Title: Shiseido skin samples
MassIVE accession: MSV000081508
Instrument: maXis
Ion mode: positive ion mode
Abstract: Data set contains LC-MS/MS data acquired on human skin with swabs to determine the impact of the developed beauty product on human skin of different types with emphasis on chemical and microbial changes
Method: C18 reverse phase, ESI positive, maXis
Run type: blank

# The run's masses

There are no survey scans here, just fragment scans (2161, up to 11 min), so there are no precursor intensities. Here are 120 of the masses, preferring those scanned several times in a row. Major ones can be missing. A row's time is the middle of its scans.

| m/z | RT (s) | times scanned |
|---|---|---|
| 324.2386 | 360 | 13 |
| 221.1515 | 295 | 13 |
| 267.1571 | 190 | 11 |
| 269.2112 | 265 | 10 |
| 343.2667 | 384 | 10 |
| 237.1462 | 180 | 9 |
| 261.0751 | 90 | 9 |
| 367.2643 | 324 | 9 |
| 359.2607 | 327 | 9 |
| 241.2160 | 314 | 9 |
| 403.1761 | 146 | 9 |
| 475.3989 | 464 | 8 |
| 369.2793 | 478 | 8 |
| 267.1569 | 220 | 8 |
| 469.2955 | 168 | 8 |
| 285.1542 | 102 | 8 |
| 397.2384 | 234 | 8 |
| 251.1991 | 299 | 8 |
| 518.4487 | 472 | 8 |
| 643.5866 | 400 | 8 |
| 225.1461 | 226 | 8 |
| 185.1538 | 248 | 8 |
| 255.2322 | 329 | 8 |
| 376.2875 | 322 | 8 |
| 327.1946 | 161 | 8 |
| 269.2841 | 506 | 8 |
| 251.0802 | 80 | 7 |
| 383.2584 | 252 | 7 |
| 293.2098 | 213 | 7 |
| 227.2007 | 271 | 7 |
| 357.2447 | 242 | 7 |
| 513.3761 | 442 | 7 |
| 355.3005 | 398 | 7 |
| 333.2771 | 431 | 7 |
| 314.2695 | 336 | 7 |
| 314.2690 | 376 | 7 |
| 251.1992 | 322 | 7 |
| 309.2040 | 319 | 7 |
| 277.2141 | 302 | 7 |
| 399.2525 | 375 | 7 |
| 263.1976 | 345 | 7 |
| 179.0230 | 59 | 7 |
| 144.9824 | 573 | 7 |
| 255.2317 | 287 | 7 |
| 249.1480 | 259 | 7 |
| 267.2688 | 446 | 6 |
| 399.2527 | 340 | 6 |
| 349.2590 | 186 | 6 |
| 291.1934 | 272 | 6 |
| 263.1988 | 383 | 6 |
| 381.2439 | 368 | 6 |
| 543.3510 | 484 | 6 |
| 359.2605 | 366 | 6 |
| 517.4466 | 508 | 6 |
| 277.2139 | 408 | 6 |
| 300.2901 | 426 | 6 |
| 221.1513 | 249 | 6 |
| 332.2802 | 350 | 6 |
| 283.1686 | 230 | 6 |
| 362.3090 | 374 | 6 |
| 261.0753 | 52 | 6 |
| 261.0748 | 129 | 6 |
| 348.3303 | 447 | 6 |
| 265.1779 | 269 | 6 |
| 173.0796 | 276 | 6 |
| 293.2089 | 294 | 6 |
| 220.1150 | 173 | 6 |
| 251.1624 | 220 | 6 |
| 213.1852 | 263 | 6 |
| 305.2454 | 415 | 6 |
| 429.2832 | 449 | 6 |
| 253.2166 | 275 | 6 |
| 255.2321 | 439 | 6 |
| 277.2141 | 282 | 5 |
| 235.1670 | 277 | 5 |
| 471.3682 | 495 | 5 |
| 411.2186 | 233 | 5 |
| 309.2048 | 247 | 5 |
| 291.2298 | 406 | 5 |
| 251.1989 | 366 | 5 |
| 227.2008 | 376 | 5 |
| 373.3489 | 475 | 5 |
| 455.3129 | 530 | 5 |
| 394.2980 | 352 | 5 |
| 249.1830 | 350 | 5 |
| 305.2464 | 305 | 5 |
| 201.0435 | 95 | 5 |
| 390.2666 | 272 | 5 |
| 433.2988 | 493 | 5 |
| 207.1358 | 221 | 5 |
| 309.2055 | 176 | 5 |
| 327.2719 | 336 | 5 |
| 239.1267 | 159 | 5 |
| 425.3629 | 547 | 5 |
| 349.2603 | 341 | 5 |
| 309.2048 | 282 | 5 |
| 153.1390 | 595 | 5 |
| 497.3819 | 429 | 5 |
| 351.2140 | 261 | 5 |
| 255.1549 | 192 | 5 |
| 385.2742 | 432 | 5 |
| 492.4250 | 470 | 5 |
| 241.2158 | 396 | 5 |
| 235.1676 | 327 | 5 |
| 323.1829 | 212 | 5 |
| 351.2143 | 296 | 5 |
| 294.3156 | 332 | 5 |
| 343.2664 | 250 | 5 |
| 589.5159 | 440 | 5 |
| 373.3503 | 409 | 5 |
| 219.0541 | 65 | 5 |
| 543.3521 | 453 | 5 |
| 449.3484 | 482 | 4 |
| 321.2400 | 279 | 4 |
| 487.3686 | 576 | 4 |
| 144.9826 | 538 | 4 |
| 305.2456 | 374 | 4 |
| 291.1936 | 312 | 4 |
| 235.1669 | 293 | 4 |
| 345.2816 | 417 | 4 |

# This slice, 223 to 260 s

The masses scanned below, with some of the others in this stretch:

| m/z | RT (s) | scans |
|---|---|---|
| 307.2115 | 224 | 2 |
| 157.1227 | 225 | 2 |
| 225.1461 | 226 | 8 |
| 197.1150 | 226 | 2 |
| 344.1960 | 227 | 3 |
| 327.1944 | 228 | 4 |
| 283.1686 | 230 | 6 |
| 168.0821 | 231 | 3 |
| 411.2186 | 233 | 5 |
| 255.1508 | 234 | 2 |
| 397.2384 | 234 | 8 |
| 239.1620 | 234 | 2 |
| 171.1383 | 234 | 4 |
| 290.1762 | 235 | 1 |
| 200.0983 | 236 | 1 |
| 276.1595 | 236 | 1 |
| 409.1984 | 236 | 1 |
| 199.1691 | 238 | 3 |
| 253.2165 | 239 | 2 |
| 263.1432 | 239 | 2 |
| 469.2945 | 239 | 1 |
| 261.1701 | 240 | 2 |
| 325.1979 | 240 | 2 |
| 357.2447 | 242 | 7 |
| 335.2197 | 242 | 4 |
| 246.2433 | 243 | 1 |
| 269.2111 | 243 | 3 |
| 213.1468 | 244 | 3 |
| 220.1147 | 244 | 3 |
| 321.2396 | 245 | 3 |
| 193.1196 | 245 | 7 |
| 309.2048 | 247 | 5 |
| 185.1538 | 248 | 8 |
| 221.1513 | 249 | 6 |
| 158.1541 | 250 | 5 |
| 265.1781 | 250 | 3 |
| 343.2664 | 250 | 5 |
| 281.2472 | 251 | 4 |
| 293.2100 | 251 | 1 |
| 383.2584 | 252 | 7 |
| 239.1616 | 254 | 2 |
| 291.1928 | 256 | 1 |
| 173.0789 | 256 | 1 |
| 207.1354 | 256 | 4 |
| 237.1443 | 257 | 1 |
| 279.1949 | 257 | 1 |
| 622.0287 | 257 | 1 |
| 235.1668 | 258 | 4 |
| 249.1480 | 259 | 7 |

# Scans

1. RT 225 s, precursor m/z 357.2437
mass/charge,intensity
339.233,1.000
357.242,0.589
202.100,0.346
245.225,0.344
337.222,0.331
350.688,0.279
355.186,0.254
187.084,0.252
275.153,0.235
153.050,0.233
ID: Ion formula probably C23H33O3+. Much of the strong signal is not assigned to this ion.

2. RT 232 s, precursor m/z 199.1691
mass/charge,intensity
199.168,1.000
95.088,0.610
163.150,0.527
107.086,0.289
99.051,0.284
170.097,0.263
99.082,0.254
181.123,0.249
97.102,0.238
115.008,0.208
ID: The ion is C12H23O2+.

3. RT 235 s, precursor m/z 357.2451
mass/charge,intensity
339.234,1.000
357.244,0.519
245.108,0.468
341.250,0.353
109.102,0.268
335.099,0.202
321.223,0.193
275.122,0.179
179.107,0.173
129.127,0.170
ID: Ion formula probably C23H33O3+. Much of the strong signal is not assigned to this ion.

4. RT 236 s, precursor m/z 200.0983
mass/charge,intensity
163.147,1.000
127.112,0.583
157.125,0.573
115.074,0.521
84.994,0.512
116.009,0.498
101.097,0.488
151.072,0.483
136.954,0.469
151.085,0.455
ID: No confident formula. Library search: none.

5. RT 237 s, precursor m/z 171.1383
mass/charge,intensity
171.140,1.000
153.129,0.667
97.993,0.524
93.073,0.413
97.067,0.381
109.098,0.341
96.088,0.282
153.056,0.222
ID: The ion is C10H19O2+.

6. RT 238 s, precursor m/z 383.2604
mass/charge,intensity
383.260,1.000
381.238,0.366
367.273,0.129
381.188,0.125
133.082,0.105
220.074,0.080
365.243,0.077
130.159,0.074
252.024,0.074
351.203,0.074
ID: Small ions: 130.159 C8H20N+. No confident formula. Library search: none.

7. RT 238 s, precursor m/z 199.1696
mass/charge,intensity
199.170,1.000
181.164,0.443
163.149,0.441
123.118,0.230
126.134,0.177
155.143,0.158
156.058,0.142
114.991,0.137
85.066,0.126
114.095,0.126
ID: Ion formula probably C12H23O2+.

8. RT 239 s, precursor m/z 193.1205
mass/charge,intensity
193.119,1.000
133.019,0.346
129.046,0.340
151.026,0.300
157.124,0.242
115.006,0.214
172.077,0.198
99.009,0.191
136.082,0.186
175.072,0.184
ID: The ion is C10H18NaO2+. This ion alone may not settle the call.

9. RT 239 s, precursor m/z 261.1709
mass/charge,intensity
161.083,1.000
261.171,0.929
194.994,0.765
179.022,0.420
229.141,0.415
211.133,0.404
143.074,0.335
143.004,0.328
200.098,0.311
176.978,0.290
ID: No confident formula. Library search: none.

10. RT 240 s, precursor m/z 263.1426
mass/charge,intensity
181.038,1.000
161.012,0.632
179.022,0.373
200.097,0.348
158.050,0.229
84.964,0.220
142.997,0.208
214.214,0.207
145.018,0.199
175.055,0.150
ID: No confident formula. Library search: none.

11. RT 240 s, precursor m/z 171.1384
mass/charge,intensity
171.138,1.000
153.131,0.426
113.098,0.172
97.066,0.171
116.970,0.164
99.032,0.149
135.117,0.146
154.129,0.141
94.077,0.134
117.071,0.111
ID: The ion is C10H19O2+.

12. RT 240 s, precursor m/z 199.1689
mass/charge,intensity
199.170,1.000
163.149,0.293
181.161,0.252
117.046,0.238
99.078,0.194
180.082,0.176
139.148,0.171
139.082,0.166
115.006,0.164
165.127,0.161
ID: Ion C12H23O2+, likely [M+H]+ of C12H22O2; structure open.

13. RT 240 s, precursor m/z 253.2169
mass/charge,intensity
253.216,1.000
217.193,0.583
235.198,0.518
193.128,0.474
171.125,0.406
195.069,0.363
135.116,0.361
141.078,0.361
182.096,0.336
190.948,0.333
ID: Ion formula probably C16H29O2+. Much of the strong signal is not assigned to this ion.

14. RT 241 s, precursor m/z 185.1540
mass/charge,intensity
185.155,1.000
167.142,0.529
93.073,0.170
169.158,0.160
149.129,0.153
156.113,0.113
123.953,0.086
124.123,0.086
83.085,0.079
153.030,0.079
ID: Ion C11H21O2+, likely [M+H]+ of C11H20O2; structure open.

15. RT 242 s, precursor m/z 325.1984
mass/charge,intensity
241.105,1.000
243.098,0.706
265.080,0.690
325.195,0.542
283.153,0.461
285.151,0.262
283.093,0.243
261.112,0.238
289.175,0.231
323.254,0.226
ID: Mass differences fit 2 H2O to 289.175, C3H6 to 283.153. No confident formula. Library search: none.

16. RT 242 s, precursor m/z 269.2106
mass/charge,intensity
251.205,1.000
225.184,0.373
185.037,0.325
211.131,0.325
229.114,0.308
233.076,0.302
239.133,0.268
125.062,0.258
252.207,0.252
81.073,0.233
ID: Ion formula probably C16H29O3+. Much of the strong signal is not assigned to this ion.

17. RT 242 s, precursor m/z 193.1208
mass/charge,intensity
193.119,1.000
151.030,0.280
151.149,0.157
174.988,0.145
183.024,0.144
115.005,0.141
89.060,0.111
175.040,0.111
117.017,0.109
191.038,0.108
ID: The ion is C10H18NaO2+. This ion alone may not settle the call.

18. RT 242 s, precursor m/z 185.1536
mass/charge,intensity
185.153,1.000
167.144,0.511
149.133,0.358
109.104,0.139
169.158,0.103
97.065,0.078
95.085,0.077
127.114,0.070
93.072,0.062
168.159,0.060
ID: [M+H]+ of C11H20O2; a weak lead is gamma-Undecalactone, CCCCCCCC1CCC(=O)O1 or something close to it. Likely class: Lactones.
Fragment ions:
  185.153 precursor
  167.144 C11H19O+ (H2O lost)
  149.133 C11H17+ (2 H2O lost)
  97.065 C6H9O+ (C5H12O lost)
  95.085 C7H11+ (C4H10O2 lost)

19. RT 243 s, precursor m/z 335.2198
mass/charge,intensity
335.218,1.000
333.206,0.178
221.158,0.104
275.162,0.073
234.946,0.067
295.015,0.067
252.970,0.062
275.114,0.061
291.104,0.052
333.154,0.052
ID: No confident formula. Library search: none.

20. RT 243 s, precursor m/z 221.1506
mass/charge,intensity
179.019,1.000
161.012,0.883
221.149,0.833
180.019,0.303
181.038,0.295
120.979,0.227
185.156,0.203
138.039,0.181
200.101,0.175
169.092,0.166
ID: The ion is C12H22NaO2+. This ion alone may not settle the call. Much of the strong signal is not assigned to this ion.

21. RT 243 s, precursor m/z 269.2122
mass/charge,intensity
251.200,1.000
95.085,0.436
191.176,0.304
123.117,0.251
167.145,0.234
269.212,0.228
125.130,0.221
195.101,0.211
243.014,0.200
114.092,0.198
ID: Ion formula probably C16H29O3+.

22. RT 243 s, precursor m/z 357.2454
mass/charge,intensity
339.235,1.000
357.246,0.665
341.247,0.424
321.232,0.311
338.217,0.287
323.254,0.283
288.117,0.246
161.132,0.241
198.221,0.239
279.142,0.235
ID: Ion formula probably C23H33O3+. Much of the strong signal is not assigned to this ion.

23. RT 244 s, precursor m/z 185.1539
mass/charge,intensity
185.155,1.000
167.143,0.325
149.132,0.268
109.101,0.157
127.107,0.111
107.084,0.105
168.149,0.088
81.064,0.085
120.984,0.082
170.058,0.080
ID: [M+H]+ of C11H20O2; a weak lead is gamma-Undecalactone, CCCCCCCC1CCC(=O)O1 or something close to it.

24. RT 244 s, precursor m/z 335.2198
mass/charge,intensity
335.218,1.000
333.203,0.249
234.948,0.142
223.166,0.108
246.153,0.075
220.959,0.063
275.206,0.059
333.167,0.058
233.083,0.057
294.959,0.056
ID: No confident formula. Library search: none.

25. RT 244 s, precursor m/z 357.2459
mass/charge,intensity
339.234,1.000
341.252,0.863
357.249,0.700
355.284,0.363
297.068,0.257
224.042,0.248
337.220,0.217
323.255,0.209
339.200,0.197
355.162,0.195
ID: Mass differences fit H2O to 339.234. No confident formula. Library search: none.

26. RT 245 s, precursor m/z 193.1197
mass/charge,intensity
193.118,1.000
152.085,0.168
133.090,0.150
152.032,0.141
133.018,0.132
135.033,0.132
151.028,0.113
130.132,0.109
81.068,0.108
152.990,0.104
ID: The ion is C10H18NaO2+. This ion alone may not settle the call.

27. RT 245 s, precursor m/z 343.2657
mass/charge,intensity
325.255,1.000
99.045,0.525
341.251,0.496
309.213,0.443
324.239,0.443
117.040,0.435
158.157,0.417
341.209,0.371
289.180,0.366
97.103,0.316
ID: Mass differences fit H2O to 325.255. Ranked ion formulas (unconfirmed): C23H35O2+, score 0.20. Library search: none.

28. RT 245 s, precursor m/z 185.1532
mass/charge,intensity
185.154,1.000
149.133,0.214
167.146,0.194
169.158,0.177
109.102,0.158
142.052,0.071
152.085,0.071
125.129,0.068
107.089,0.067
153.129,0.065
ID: Ion C11H21O2+, likely [M+H]+ of C11H20O2; structure open.

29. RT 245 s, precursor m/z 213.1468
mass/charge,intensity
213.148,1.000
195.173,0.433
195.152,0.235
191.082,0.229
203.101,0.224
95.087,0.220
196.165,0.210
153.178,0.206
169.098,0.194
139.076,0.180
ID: Ion formula probably C12H21O3+. This scan alone may not settle the call.

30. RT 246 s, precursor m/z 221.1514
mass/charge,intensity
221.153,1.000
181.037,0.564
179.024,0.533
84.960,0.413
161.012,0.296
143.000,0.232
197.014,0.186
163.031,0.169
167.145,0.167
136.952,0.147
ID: Small ions: 167.145 C11H19O+. No confident formula. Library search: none.

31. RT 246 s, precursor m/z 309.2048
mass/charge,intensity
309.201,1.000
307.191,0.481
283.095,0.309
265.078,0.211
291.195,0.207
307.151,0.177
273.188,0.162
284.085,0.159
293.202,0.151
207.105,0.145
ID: Mass differences fit H2O to 291.195. No confident formula. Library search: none.

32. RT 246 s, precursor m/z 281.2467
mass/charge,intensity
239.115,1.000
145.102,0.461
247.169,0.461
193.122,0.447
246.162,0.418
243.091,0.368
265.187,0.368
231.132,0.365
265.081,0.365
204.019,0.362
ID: Ion formula probably C18H33O2+. This scan alone may not settle the call. Much of the strong signal is not assigned to this ion.

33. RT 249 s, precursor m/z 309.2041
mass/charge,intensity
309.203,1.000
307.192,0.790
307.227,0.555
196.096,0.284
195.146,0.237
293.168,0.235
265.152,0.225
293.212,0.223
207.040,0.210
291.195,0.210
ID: Mass differences fit H2O to 291.195. No confident formula. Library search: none.

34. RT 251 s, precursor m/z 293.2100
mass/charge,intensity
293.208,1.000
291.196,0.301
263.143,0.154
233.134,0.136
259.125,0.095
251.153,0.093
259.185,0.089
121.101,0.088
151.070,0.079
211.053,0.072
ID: Ion formula probably C16H30NaO3+. This ion alone may not settle the call.

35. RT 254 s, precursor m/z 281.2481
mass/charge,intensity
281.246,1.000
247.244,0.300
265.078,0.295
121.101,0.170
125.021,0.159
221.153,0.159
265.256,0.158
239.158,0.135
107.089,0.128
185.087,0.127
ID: Ion formula probably C18H33O2+.

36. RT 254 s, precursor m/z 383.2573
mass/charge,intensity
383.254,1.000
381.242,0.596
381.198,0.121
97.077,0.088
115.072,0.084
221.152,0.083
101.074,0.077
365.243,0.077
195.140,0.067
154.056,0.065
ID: Small ions: 97.077 C5H9N2+. Ranked ion formulas (unconfirmed): C19H32N6NaO+, score 0.27. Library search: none.

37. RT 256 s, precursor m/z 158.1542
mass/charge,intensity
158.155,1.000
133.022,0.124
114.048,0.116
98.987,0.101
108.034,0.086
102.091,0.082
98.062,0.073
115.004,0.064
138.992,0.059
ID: Ion formula probably C9H20NO+. This scan alone may not settle the call.

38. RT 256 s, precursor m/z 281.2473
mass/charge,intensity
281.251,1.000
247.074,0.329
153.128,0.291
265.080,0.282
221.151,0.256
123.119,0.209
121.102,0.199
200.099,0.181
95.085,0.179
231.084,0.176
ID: Ion formula probably C18H33O2+. Much of the strong signal is not assigned to this ion.

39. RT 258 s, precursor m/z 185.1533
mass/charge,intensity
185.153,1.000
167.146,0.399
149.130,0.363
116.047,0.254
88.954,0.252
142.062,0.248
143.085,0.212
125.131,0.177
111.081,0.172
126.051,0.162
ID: The ion is C11H21O2+.

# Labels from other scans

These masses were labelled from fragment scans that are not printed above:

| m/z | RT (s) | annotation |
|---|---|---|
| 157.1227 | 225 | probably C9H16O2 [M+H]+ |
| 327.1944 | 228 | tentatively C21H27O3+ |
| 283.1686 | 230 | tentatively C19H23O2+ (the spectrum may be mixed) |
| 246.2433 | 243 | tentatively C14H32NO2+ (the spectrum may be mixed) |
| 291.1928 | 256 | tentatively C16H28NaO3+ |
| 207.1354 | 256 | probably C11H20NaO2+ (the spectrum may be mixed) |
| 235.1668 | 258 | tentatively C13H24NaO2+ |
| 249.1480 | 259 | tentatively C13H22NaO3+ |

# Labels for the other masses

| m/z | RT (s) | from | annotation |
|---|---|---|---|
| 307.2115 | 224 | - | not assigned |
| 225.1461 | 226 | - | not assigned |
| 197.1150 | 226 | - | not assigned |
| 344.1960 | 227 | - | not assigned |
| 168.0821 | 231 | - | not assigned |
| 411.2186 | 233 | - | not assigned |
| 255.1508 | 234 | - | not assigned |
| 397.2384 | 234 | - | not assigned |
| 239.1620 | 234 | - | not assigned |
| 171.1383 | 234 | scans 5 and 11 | probably C10H19O2+ |
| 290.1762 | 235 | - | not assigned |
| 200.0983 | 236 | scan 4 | not assigned |
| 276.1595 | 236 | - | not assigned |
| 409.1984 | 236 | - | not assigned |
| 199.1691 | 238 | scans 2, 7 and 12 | probably C12H22O2 [M+H]+ |
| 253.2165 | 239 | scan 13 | tentatively C16H29O2+ (the spectrum may be mixed) |
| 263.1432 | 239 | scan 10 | not assigned |
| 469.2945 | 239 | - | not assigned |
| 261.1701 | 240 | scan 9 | not assigned |
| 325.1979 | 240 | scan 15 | not assigned |
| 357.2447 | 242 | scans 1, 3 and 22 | tentatively C23H33O3+ (the spectrum may be mixed) |
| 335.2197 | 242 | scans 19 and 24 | not assigned |
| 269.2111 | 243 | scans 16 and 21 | tentatively C16H29O3+ (the spectrum may be mixed) |
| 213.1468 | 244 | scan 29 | tentatively C12H21O3+ |
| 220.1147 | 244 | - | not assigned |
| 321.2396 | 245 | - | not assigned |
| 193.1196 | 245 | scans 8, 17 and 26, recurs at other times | probably C10H18NaO2+ (perhaps background, or a peak's tail) |
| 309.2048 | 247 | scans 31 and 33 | not assigned |
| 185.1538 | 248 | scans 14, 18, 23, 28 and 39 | tentatively gamma-Undecalactone or an isomer, C11H20O2 [M+H]+ |
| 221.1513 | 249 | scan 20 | probably C12H22NaO2+ (the spectrum may be mixed) |
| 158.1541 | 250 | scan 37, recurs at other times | tentatively C9H20NO+ (perhaps background, or a peak's tail) |
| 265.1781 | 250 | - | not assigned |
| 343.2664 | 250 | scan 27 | not assigned |
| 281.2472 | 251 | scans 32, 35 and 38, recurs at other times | tentatively C18H33O2+ (the spectrum may be mixed) (perhaps background, or a peak's tail) |
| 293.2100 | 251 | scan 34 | tentatively C16H30NaO3+ |
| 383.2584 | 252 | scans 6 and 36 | not assigned |
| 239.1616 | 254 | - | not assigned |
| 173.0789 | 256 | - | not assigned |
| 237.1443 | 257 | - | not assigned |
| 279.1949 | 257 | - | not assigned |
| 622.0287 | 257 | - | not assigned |